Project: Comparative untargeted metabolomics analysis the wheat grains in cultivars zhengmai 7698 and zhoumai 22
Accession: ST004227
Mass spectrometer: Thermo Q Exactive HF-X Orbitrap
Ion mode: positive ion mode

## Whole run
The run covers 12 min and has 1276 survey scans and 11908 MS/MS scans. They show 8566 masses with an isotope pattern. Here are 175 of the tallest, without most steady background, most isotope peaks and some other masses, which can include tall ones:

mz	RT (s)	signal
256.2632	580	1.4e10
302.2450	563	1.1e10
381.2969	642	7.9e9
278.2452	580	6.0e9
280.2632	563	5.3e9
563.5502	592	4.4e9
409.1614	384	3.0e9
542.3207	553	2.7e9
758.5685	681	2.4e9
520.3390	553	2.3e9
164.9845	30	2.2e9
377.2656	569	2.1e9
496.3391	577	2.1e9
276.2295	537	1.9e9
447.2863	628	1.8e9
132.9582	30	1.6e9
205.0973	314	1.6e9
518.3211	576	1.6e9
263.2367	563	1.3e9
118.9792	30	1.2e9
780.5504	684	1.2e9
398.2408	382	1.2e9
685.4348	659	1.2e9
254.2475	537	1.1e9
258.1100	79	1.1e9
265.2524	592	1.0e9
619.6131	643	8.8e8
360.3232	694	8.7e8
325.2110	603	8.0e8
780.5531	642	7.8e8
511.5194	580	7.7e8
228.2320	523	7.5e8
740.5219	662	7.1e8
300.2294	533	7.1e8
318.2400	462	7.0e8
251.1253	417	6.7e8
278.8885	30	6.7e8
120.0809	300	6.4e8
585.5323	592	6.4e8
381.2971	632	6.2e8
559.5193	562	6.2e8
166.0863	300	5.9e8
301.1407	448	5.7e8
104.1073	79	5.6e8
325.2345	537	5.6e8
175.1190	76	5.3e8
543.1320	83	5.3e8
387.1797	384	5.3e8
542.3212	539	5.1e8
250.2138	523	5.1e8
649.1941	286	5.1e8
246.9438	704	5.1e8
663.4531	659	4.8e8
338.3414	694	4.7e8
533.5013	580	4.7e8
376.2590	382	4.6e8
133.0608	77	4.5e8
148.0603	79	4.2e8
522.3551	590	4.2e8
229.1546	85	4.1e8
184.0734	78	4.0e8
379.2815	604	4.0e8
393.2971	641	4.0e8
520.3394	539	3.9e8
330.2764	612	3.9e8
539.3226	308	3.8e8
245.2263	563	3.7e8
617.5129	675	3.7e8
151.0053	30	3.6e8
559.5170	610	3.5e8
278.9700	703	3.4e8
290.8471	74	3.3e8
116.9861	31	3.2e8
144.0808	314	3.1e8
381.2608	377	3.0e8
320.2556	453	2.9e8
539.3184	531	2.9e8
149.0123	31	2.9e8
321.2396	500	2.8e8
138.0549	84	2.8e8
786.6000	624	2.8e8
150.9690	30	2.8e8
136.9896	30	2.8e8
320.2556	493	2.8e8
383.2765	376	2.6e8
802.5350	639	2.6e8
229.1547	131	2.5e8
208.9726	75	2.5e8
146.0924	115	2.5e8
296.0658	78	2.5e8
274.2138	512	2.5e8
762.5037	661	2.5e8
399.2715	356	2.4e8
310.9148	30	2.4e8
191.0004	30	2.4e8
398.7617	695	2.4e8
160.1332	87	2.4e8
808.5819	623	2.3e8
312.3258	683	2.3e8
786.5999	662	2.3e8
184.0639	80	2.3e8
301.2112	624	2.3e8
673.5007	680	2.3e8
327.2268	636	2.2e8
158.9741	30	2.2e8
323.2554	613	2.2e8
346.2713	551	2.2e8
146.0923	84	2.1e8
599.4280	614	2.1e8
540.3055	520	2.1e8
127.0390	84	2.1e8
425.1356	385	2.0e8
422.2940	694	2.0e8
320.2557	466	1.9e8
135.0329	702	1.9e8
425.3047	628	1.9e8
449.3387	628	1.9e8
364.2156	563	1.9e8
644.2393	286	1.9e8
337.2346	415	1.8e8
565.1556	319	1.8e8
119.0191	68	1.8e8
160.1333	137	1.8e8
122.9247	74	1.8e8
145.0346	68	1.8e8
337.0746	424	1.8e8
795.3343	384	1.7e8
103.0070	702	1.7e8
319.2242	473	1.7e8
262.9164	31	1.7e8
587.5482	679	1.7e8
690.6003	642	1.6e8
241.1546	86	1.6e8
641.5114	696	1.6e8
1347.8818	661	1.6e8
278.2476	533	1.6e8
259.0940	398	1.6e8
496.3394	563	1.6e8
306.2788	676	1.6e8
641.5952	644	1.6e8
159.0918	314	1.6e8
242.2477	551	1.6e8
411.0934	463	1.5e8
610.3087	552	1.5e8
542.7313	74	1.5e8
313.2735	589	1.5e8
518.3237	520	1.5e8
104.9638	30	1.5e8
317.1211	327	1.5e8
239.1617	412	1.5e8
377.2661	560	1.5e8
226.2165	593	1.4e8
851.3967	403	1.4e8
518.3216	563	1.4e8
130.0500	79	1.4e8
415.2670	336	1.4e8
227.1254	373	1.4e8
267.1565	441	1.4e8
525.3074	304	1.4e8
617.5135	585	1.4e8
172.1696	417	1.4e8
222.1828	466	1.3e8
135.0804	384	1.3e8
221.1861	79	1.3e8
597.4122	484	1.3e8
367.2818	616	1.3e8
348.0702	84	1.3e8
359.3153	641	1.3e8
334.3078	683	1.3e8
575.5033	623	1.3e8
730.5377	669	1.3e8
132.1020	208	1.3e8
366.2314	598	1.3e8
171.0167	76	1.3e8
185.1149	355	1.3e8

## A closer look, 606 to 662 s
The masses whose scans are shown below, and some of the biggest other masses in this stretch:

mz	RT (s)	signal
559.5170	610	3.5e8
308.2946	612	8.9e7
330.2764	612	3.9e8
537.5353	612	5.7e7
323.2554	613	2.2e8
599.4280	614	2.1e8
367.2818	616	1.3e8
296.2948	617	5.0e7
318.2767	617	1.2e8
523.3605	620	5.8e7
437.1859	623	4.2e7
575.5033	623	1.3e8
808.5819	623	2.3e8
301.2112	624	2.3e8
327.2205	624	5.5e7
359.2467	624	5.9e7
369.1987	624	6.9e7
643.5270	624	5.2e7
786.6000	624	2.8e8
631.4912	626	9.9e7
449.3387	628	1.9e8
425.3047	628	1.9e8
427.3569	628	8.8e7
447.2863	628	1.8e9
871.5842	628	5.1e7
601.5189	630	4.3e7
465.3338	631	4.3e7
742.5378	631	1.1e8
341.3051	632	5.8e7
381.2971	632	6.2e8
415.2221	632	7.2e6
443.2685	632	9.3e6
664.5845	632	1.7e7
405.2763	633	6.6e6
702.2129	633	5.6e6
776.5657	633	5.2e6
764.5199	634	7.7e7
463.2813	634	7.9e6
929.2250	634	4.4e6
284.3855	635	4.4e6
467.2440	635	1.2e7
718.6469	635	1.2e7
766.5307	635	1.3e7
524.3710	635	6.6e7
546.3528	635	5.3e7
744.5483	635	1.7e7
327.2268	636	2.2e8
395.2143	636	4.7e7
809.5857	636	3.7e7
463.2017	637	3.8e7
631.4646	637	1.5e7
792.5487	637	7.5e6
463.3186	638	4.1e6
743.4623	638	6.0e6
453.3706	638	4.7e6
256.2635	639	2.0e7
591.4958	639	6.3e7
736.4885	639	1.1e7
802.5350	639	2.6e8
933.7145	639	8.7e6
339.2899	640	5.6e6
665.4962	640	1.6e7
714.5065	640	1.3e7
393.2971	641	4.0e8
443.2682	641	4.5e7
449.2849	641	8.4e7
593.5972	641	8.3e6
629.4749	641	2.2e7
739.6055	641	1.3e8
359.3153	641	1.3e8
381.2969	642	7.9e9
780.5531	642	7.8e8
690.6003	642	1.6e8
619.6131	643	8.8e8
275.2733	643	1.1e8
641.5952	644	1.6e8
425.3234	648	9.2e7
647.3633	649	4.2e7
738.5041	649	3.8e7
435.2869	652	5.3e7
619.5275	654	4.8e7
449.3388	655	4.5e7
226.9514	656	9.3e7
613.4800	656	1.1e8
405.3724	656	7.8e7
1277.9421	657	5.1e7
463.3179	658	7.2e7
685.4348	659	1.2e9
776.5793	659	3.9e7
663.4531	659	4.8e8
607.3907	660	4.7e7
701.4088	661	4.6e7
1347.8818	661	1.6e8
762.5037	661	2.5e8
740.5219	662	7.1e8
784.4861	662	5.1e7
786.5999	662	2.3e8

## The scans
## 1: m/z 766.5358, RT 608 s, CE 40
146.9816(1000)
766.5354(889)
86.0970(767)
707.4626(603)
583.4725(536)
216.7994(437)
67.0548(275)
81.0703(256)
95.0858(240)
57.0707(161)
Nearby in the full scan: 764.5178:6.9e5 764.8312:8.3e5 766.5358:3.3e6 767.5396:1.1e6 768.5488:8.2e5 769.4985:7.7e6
C41H78NNaO8P+; most likely C41H78NO8P as [M+Na]+. No structure assigned. Estimated probability 0.97.
Fragment ions:
  57.0707: C4H9+
  67.0548: C5H7+
  81.0703: C6H9+
  86.0970: C5H12N+
  95.0858: C7H11+
  146.9816: C2H5NaO4P+
  707.4626: C38H69NaO8P+ (loss of C3H9N)
  766.5354: C41H78NNaO8P+ precursor

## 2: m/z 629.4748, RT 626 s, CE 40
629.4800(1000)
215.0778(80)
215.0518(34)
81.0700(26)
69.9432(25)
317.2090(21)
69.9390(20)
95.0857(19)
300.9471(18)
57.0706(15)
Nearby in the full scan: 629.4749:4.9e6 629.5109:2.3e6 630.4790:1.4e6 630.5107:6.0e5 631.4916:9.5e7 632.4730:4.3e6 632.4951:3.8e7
Best ion formula, uncertain: C37H66NaO6+.

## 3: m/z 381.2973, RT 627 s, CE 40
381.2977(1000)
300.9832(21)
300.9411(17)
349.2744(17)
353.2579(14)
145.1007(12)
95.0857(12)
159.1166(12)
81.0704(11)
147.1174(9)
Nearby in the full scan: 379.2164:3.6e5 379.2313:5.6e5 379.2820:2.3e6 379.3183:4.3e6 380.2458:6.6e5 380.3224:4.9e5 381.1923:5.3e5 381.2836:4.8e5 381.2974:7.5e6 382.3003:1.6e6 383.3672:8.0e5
Ion formula C21H42NaO4+; adduct and structure open. This ion alone may not settle the call.

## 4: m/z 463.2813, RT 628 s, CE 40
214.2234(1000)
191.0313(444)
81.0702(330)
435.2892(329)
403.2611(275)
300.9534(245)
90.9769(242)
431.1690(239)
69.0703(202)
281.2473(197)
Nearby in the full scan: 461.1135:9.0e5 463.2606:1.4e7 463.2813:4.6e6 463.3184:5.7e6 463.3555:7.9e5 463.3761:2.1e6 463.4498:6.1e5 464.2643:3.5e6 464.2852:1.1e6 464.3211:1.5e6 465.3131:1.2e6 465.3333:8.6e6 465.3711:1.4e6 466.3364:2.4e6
Best ion formula, uncertain: C28H40NaO4+. This ion alone may not settle the call. Estimated probability 0.71. The spectrum may be mixed.
Fragment ions:
  69.0703: C5H9+
  81.0702: C6H9+
  191.0313: C8H8NaO4+
  281.2473: C18H33O2+ (loss of C10H7NaO2)
  403.2611: C26H36NaO2+ (loss of C2H4O2)
  435.2892: C27H40NaO3+ (loss of CO)

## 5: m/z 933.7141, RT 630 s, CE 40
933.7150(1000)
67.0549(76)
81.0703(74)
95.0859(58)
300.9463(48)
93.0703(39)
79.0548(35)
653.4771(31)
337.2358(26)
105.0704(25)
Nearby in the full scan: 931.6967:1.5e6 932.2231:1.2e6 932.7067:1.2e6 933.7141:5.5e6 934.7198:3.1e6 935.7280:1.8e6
Best ion formula, uncertain: C57H98NaO8+.
Fragment ions:
  67.0549: C5H7+
  79.0548: C6H7+
  81.0703: C6H9+
  93.0703: C7H9+
  95.0859: C7H11+
  105.0704: C8H9+
  337.2358: C18H34NaO4+
  933.7150: C57H98NaO8+ precursor

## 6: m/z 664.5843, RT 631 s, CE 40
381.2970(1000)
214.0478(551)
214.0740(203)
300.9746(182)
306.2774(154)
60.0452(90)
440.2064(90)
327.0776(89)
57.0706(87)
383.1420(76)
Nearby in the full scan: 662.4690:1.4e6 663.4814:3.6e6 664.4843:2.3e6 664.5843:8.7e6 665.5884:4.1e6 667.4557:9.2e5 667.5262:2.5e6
Small ions: 60.0452 C2H6NO+, 57.0706 C4H9+. Formula: undetermined. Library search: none.

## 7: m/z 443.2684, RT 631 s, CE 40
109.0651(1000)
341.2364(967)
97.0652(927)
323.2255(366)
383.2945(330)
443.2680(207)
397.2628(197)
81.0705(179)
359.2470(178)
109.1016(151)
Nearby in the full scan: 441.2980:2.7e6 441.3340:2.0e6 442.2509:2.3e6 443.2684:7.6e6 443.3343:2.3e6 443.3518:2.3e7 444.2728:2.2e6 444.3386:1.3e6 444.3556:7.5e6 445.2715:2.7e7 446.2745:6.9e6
Small ions: 109.1016 C8H13+, 109.0651 C7H9O+, 97.0652 C6H9O+, 81.0705 C6H9+. Formula candidates: C21H39N4O4S+ 0.41; C23H40ClN2O4+ 0.15. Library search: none. The spectrum may be mixed.

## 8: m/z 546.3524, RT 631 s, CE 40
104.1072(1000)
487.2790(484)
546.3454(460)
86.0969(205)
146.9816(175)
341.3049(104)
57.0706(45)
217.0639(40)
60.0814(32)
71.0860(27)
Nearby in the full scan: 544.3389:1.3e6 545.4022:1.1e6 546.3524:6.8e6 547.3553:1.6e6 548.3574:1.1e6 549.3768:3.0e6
C26H54NNaO7P+; most likely C26H54NO7P as [M+Na]+. No structure assigned. Estimated probability 0.98.
Fragment ions:
  57.0706: C4H9+
  86.0969: C5H12N+
  104.1072: C5H14NO+
  146.9816: C2H5NaO4P+
  341.3049: C21H41O3+
  487.2790: C23H45NaO7P+ (loss of C3H9N)

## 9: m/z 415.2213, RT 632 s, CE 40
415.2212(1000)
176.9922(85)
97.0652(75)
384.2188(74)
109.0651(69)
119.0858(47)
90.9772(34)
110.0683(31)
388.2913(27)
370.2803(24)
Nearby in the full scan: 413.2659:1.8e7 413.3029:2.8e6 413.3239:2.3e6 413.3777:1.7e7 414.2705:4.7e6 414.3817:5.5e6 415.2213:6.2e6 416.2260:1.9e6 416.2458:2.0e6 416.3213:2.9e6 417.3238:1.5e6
Likely CPA(16:0/0:0), CCCCCCCCCCCCCCCC(=O)OCC1COP(=O)(O)O1 or a close isomer (C19H37O6P, [M+Na]+). This scan alone may not settle the call. Estimated probability 0.79.
Fragment ions:
  97.0652: C6H9O+
  109.0651: C7H9O+
  119.0858: C9H11+
  176.9922: C3H7NaO5P+
  415.2212: C19H37NaO6P+ precursor

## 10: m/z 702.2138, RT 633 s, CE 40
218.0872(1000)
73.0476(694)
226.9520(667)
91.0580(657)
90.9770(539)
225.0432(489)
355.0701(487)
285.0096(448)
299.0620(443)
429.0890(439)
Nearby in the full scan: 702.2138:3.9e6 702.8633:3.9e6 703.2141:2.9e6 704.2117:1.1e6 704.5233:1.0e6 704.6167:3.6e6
Likely siloxane background ion. Estimated probability 0.95. The spectrum may be mixed.

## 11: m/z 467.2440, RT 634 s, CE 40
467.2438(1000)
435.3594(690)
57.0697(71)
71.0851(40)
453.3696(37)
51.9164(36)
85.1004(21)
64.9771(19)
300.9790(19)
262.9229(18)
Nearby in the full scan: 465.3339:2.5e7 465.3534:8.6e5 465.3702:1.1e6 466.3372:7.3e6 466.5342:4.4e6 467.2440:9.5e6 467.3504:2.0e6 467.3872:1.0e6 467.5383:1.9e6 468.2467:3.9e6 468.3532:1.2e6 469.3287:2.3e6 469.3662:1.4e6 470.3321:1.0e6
Small ions: 71.0851 C5H11+, 57.0697 C4H9+. Formula: undetermined. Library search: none.

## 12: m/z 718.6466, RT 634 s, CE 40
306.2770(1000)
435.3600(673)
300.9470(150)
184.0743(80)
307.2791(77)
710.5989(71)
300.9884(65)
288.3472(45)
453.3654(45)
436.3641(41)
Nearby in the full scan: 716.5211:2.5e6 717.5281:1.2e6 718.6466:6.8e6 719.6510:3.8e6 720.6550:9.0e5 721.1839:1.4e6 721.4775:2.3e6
Formula candidates: C44H84N3O4+ 0.36. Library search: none.

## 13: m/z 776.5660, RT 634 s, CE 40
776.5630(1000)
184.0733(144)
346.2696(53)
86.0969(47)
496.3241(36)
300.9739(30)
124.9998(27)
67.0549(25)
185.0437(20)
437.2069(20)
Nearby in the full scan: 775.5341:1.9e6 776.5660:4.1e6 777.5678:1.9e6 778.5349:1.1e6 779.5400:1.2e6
Small ions: 86.0969 C5H12N+, 67.0549 C5H7+. Formula: undetermined. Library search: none.

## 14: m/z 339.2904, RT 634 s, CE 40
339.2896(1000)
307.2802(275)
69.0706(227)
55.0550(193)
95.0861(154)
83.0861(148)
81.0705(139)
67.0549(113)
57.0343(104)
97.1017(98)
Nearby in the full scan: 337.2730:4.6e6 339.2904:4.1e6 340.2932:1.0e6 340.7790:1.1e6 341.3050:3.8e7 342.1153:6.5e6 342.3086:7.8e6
Ion formula C21H39O3+; adduct and structure open. Possibly formed in the source. Estimated probability 1.00.
Fragment ions:
  55.0550: C4H7+
  57.0343: C3H5O+
  67.0549: C5H7+
  69.0706: C5H9+
  81.0705: C6H9+
  83.0861: C6H11+
  95.0861: C7H11+
  97.1017: C7H13+
  339.2896: C21H39O3+ precursor

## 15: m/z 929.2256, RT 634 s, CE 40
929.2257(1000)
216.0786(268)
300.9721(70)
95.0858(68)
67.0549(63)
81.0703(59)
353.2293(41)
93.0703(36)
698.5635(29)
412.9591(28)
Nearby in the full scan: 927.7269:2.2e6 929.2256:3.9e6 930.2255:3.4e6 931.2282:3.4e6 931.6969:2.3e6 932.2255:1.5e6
Small ions: 95.0858 C7H11+, 93.0703 C7H9+, 81.0703 C6H9+, 67.0549 C5H7+. Formula: undetermined. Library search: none.

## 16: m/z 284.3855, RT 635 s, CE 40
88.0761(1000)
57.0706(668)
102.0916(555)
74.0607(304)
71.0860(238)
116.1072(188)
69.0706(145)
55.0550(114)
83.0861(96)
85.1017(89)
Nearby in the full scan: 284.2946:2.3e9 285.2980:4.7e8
Small ions: 83.0861 C6H11+, 74.0607 C3H8NO+, 71.0860 C5H11+, 69.0706 C5H9+, 57.0706 C4H9+, 55.0550 C4H7+. Formula: undetermined. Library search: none. The spectrum may be mixed.

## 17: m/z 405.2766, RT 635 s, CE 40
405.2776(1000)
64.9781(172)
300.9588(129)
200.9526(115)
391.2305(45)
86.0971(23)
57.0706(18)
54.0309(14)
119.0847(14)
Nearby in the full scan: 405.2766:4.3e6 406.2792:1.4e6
Small ions: 86.0971 C5H12N+, 57.0706 C4H9+. Formula: undetermined. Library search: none.

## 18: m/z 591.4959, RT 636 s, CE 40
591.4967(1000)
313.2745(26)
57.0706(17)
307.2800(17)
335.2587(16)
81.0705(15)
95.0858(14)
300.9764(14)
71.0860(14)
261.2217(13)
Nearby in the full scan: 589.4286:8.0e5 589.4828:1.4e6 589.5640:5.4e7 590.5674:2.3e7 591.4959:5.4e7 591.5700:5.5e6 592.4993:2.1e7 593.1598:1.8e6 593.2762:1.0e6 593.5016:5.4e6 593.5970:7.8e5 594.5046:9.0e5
C35H68NaO5+; most likely C35H68O5 as [M+Na]+. No structure assigned. This scan alone may not settle the call. Estimated probability 0.92.
Fragment ions:
  57.0706: C4H9+
  71.0860: C5H11+
  81.0705: C6H9+
  95.0858: C7H11+
  261.2217: C18H29O+
  313.2745: C19H37O3+
  591.4967: C35H68NaO5+ precursor

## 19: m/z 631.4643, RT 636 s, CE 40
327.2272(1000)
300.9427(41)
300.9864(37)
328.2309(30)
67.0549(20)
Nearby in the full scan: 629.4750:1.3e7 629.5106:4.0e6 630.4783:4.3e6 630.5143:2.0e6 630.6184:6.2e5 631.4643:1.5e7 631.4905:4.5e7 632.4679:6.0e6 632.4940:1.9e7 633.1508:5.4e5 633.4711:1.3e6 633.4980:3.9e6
Formula candidates: C32H63N4O8+ 0.18. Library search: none. The spectrum may be mixed.

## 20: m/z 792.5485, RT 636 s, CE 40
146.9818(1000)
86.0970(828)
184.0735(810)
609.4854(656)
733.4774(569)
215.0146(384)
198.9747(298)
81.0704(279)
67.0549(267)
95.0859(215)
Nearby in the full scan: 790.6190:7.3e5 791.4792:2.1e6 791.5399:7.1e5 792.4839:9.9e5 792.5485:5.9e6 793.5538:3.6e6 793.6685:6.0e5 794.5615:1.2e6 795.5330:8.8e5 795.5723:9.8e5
Best ion formula, uncertain: C43H80NNaO8P+.
Fragment ions:
  67.0549: C5H7+
  81.0704: C6H9+
  86.0970: C5H12N+
  95.0859: C7H11+
  146.9818: C2H5NaO4P+
  733.4774: C40H71NaO8P+ (loss of C3H9N)

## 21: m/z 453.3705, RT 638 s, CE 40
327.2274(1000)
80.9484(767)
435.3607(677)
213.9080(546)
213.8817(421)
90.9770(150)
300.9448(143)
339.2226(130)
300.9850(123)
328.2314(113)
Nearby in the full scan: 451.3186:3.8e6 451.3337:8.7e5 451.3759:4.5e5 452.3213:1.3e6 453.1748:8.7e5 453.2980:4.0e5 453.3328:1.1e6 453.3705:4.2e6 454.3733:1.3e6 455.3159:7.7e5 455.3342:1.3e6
Mass differences fit H2O to 435.3607. Formula: undetermined. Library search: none.

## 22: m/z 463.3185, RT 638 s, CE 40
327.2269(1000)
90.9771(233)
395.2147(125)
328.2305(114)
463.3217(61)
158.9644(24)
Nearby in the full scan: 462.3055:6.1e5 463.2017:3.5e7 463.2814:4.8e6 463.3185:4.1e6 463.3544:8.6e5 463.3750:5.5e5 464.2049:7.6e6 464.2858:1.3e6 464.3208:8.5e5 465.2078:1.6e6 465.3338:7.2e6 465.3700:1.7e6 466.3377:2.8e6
Ion formula C29H44NaO3+; adduct and structure open. This ion alone may not settle the call. The spectrum may be mixed.

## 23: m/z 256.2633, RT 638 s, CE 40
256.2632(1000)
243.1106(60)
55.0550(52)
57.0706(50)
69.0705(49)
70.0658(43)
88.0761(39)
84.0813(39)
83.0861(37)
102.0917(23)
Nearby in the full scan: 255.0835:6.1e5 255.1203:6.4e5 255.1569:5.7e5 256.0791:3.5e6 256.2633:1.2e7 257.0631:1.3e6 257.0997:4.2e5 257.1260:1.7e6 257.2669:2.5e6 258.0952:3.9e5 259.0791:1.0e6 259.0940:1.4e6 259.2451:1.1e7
C16H34NO+; most likely C16H33NO as [M+H]+. No structure assigned. Estimated probability 0.95.
Fragment ions:
  55.0550: C4H7+
  57.0706: C4H9+ (loss of C12H25NO)
  69.0705: C5H9+ (loss of C11H25NO)
  70.0658: C4H8N+ (loss of C12H26O)
  83.0861: C6H11+ (loss of C10H23NO)
  84.0813: C5H10N+ (loss of C11H24O)
  88.0761: C4H10NO+ (loss of C12H24)
  102.0917: C5H12NO+ (loss of C11H22)
  256.2632: C16H34NO+ precursor

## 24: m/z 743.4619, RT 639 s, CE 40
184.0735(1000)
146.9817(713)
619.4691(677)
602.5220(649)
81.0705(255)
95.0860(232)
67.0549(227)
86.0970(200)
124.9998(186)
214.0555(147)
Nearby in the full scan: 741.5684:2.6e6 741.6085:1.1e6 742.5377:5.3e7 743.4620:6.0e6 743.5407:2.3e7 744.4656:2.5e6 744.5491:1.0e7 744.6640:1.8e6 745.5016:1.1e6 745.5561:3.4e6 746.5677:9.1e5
Small ions: 95.0860 C7H11+, 86.0970 C5H12N+, 81.0705 C6H9+, 67.0549 C5H7+. Formula: undetermined. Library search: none. The spectrum may be mixed.

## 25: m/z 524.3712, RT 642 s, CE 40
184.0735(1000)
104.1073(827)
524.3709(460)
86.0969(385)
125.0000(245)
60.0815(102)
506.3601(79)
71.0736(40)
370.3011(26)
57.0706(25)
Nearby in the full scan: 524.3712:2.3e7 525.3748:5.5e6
Comes out with scan 8, and the two masses fit one molecule, C26H54NO7P, as [M+Na]+ there and [M+H]+ here. Fragments are those of a lysophosphatidylcholine. Mass fits LPC 18:0, C26H54NO7P, as [M+H]+.
Fragment ions:
  60.0815: C3H10N+
  86.0969: C5H12N+
  104.1073: C5H14NO+
  125.0000: C2H6O4P+
  184.0735: C5H15NO4P+
  506.3601: C26H53NO6P+ (loss of H2O)
  524.3709: C26H55NO7P+ precursor

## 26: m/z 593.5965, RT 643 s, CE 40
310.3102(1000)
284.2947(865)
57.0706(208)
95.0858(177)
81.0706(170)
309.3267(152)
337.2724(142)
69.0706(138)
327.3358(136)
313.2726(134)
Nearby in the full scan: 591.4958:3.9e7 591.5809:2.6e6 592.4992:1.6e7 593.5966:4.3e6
C38H77N2O2+; most likely C38H76N2O2 as [M+H]+. No structure assigned. Estimated probability 0.92.
Fragment ions:
  57.0706: C4H9+
  69.0706: C5H9+
  81.0706: C6H9+
  95.0858: C7H11+
  284.2947: C18H38NO+
  309.3267: C20H41N2+
  310.3102: C20H40NO+

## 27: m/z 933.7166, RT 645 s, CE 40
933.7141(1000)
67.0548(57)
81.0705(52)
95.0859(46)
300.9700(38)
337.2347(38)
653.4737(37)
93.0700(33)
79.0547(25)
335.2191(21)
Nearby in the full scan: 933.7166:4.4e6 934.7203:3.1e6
Best ion formula, uncertain: C57H98NaO8+.
Fragment ions:
  67.0548: C5H7+
  79.0547: C6H7+
  81.0705: C6H9+
  93.0700: C7H9+
  95.0859: C7H11+
  335.2191: C18H32NaO4+
  337.2347: C18H34NaO4+
  933.7141: C57H98NaO8+ precursor

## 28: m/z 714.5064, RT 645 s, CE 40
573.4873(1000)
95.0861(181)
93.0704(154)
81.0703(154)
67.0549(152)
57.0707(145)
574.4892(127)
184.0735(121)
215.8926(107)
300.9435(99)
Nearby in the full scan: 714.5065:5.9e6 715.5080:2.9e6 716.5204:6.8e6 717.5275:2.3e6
Ion formula C39H73NO8P+; adduct and structure open. Estimated probability 0.99.
Fragment ions:
  57.0707: C4H9+
  67.0549: C5H7+
  81.0703: C6H9+
  93.0704: C7H9+
  95.0861: C7H11+
  184.0735: C5H15NO4P+
  573.4873: C37H65O4+ (loss of C2H8NO4P)

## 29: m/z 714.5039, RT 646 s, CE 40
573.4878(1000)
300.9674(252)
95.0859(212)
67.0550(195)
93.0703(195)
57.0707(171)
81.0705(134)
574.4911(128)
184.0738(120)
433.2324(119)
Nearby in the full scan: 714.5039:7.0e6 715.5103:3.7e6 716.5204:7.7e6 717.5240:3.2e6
Best ion formula, uncertain: C39H73NO8P+. Estimated probability 0.75.
Fragment ions:
  57.0707: C4H9+
  67.0550: C5H7+
  81.0705: C6H9+
  93.0703: C7H9+
  95.0859: C7H11+
  184.0738: C5H15NO4P+
  573.4878: C37H65O4+ (loss of C2H8NO4P)

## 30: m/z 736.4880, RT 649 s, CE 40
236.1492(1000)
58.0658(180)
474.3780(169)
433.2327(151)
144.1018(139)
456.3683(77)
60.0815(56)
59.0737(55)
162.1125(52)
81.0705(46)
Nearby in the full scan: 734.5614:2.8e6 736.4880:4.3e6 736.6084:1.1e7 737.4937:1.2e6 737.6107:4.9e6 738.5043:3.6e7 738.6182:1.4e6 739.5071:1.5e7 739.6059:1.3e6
Best ion formula, uncertain: C39H72NNaO8P+. Estimated probability 0.59. The spectrum may be mixed.
Fragment ions:
  58.0658: C3H8N+
  60.0815: C3H10N+
  81.0705: C6H9+
  144.1018: C7H14NO2+
  162.1125: C7H16NO3+
  236.1492: C10H22NO5+
  433.2327: C19H39NaO7P+

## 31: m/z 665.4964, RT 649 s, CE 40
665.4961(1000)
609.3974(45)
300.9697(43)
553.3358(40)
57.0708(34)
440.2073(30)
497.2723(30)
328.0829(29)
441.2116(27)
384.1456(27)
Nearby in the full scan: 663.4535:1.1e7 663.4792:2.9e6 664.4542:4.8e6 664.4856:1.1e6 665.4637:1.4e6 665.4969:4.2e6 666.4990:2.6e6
Small ions: 57.0708 C4H9+. Formula: undetermined. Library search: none.

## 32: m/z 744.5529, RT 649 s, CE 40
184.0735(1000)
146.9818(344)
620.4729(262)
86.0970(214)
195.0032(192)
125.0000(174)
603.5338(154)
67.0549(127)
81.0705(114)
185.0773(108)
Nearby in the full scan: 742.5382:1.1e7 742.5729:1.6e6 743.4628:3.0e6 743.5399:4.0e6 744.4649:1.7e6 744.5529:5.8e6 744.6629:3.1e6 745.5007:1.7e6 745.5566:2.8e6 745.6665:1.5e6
This mass peaks at the same time as that of scan 1, and together they fit one molecule, C41H78NO8P, as [M+Na]+ there and [M+H]+ here. So this ion is probably C41H79NO8P+.
Fragment ions:
  67.0549: C5H7+
  81.0705: C6H9+
  86.0970: C5H12N+
  125.0000: C2H6O4P+
  184.0735: C5H15NO4P+
  603.5338: C39H71O4+ (loss of C2H8NO4P)

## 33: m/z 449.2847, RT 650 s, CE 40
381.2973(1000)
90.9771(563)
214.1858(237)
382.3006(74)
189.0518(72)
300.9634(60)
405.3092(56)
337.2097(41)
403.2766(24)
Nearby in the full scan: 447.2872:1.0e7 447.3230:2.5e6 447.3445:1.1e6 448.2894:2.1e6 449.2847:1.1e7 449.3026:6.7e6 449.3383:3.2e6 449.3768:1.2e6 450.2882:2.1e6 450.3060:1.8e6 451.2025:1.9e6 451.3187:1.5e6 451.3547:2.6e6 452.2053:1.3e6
Best ion formula, uncertain: C28H40NaO3+. What was isolated is the M+2 isotope of that ion.

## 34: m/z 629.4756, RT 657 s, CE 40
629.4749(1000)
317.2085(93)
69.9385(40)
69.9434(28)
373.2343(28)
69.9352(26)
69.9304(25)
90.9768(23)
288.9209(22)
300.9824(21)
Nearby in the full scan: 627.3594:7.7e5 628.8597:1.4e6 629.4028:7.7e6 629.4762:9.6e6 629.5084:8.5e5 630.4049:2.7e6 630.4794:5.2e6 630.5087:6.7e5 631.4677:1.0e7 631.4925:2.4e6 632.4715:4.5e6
Best ion formula, uncertain: C37H66NaO6+. The spectrum may be mixed.

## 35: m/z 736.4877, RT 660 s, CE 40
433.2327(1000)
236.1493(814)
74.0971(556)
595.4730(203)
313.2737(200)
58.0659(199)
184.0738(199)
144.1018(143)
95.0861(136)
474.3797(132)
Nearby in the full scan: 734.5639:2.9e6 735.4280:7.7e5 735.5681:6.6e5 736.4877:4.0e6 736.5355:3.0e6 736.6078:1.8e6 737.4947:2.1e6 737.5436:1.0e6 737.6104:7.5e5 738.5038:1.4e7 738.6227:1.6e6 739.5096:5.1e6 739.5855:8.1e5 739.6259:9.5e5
Small ions: 95.0861 C7H11+, 74.0971 C4H12N+, 58.0659 C3H8N+. Formula: undetermined. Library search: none. The spectrum may be mixed.

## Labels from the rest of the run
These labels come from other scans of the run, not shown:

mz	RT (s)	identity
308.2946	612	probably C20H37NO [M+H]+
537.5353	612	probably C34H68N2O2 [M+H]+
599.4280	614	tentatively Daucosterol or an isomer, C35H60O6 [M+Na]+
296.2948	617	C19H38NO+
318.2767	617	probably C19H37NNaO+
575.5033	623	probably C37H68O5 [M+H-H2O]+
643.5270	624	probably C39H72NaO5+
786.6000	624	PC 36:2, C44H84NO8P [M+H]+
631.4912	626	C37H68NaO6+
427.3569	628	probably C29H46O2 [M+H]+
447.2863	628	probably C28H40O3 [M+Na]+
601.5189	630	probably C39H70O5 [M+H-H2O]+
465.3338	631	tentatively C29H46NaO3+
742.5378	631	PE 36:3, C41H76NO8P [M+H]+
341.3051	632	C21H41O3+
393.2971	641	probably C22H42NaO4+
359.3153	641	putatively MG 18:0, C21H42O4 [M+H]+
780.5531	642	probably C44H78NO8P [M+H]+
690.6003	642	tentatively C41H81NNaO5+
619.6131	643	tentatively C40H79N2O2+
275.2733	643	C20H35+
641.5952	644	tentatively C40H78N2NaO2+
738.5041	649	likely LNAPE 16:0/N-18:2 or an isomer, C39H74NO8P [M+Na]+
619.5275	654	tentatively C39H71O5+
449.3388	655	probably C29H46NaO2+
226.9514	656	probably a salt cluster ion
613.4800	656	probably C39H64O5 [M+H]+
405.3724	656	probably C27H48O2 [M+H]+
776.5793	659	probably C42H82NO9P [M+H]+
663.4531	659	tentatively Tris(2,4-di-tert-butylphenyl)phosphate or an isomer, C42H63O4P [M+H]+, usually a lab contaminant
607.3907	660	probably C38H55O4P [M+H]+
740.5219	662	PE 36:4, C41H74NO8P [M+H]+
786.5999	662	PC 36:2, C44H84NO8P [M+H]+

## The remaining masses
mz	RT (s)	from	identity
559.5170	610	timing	probably [M+Na]+ of the molecule that gives 537.5353 (C34H68N2O2)
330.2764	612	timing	probably [M+Na]+ of the molecule that gives 308.2946 (C20H37NO)
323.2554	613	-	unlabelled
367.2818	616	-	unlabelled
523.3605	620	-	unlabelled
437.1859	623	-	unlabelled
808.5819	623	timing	probably [M+Na]+ of the molecule that gives 786.6000 (PC 36:2)
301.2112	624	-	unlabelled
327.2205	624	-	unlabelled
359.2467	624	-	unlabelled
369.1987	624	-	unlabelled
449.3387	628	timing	probably [M+Na]+ of the molecule that gives 427.3569 (C29H46O2)
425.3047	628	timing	probably [M+H]+ of the molecule that gives 447.2863 (C28H40O3)
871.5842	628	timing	probably [2M+Na]+ of the molecule that gives 447.2863 (C28H40O3)
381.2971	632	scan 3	probably C21H42NaO4+
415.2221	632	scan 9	likely CPA(16:0/0:0) or an isomer, C19H37O6P [M+Na]+
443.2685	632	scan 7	unlabelled
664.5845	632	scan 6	unlabelled
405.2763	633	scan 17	unlabelled
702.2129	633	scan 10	probably a siloxane background ion
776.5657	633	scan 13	unlabelled
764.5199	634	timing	probably [M+Na]+ of the molecule that gives 742.5378 (PE 36:3)
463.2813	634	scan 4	tentatively C28H40NaO4+ (the spectrum may be mixed)
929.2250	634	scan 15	unlabelled
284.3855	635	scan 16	unlabelled
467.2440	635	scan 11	unlabelled
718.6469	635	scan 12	unlabelled
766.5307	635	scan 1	probably C41H78NO8P [M+Na]+
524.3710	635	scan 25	LPC 18:0, C26H54NO7P [M+H]+
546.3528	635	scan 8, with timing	probably [M+Na]+ of the molecule that gives 524.3710 (LPC 18:0)
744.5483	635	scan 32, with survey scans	probably an isotope peak of 742.5378, and not the ion that its scan alone suggests
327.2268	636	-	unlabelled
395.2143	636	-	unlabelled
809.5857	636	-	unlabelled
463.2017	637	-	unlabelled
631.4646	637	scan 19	unlabelled
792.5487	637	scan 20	tentatively C43H80NNaO8P+
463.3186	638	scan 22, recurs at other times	probably C29H44NaO3+ (the spectrum may be mixed) (perhaps background, or a peak's tail)
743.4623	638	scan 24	unlabelled
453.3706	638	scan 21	unlabelled
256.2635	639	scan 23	probably C16H33NO [M+H]+
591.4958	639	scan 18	probably C35H68O5 [M+Na]+
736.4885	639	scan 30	tentatively C39H72NNaO8P+ (the spectrum may be mixed)
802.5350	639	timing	probably [M+Na]+ of the molecule that gives 780.5531 (C44H78NO8P)
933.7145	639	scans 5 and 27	tentatively C57H98NaO8+
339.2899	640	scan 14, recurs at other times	C21H39O3+ (perhaps background, or a peak's tail)
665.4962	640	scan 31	unlabelled
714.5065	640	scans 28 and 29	C39H73NO8P+
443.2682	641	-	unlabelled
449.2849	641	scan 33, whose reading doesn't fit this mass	unlabelled
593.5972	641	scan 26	probably C38H76N2O2 [M+H]+
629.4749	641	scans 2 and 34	tentatively C37H66NaO6+
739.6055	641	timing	probably [2M+Na]+ of the molecule that gives 359.3153 (putatively MG 18:0)
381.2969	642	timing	probably [M+Na]+ of the molecule that gives 359.3153 (putatively MG 18:0)
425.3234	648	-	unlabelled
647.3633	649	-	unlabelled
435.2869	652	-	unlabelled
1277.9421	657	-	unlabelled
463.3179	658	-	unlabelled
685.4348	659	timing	probably [M+Na]+ of the molecule that gives 663.4531 (tentatively Tris(2,4-di-tert-butylphenyl)phosphate or an isomer), usually a lab contaminant
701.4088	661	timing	probably [M+K]+ of the molecule that gives 663.4531 (tentatively Tris(2,4-di-tert-butylphenyl)phosphate or an isomer), usually a lab contaminant
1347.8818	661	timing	probably [2M+Na]+ of the molecule that gives 663.4531 (tentatively Tris(2,4-di-tert-butylphenyl)phosphate or an isomer), usually a lab contaminant
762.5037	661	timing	probably [M+Na]+ of the molecule that gives 740.5219 (PE 36:4)
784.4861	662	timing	probably [M+2Na-H]+ of the molecule that gives 740.5219 (PE 36:4)

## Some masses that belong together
- At 612 s, 2 masses probably come from one molecule, C20H37NO: 308.2946 [M+H]+ and 330.2764 [M+Na]+.
- At 612 s, 2 masses probably come from one molecule, C34H68N2O2: 537.5353 [M+H]+ and 559.5170 [M+Na]+.
- At 624 s, 2 masses probably come from one molecule, PC 36:2 (C44H84NO8P): 786.6000 [M+H]+ and 808.5819 [M+Na]+.
- At 628 s, 3 masses probably come from one molecule, C28H40O3: 447.2863 [M+Na]+, 425.3047 [M+H]+ and 871.5842 [2M+Na]+.
- At 628 s, 2 masses probably come from one molecule, C29H46O2: 427.3569 [M+H]+ and 449.3387 [M+Na]+.
- At 631 s, 2 masses probably come from one molecule, PE 36:3 (C41H76NO8P): 742.5378 [M+H]+ and 764.5199 [M+Na]+.
- At 635 s, 2 masses probably come from one molecule, LPC 18:0 (C26H54NO7P): 524.3710 [M+H]+ and 546.3528 [M+Na]+.
- At 641 s, 3 masses probably come from one molecule, putatively MG 18:0 (C21H42O4): 359.3153 [M+H]+, 381.2969 [M+Na]+ and 739.6055 [2M+Na]+.
- At 642 s, 2 masses probably come from one molecule, C44H78NO8P: 780.5531 [M+H]+ and 802.5350 [M+Na]+.
- At 659 s, 4 masses probably come from one molecule, tentatively Tris(2,4-di-tert-butylphenyl)phosphate or an isomer (C42H63O4P), usually a lab contaminant: 663.4531 [M+H]+, 685.4348 [M+Na]+, 701.4088 [M+K]+ and 1347.8818 [2M+Na]+.
- At 662 s, 3 masses probably come from one molecule, PE 36:4 (C41H74NO8P): 740.5219 [M+H]+, 762.5037 [M+Na]+ and 784.4861 [M+2Na-H]+.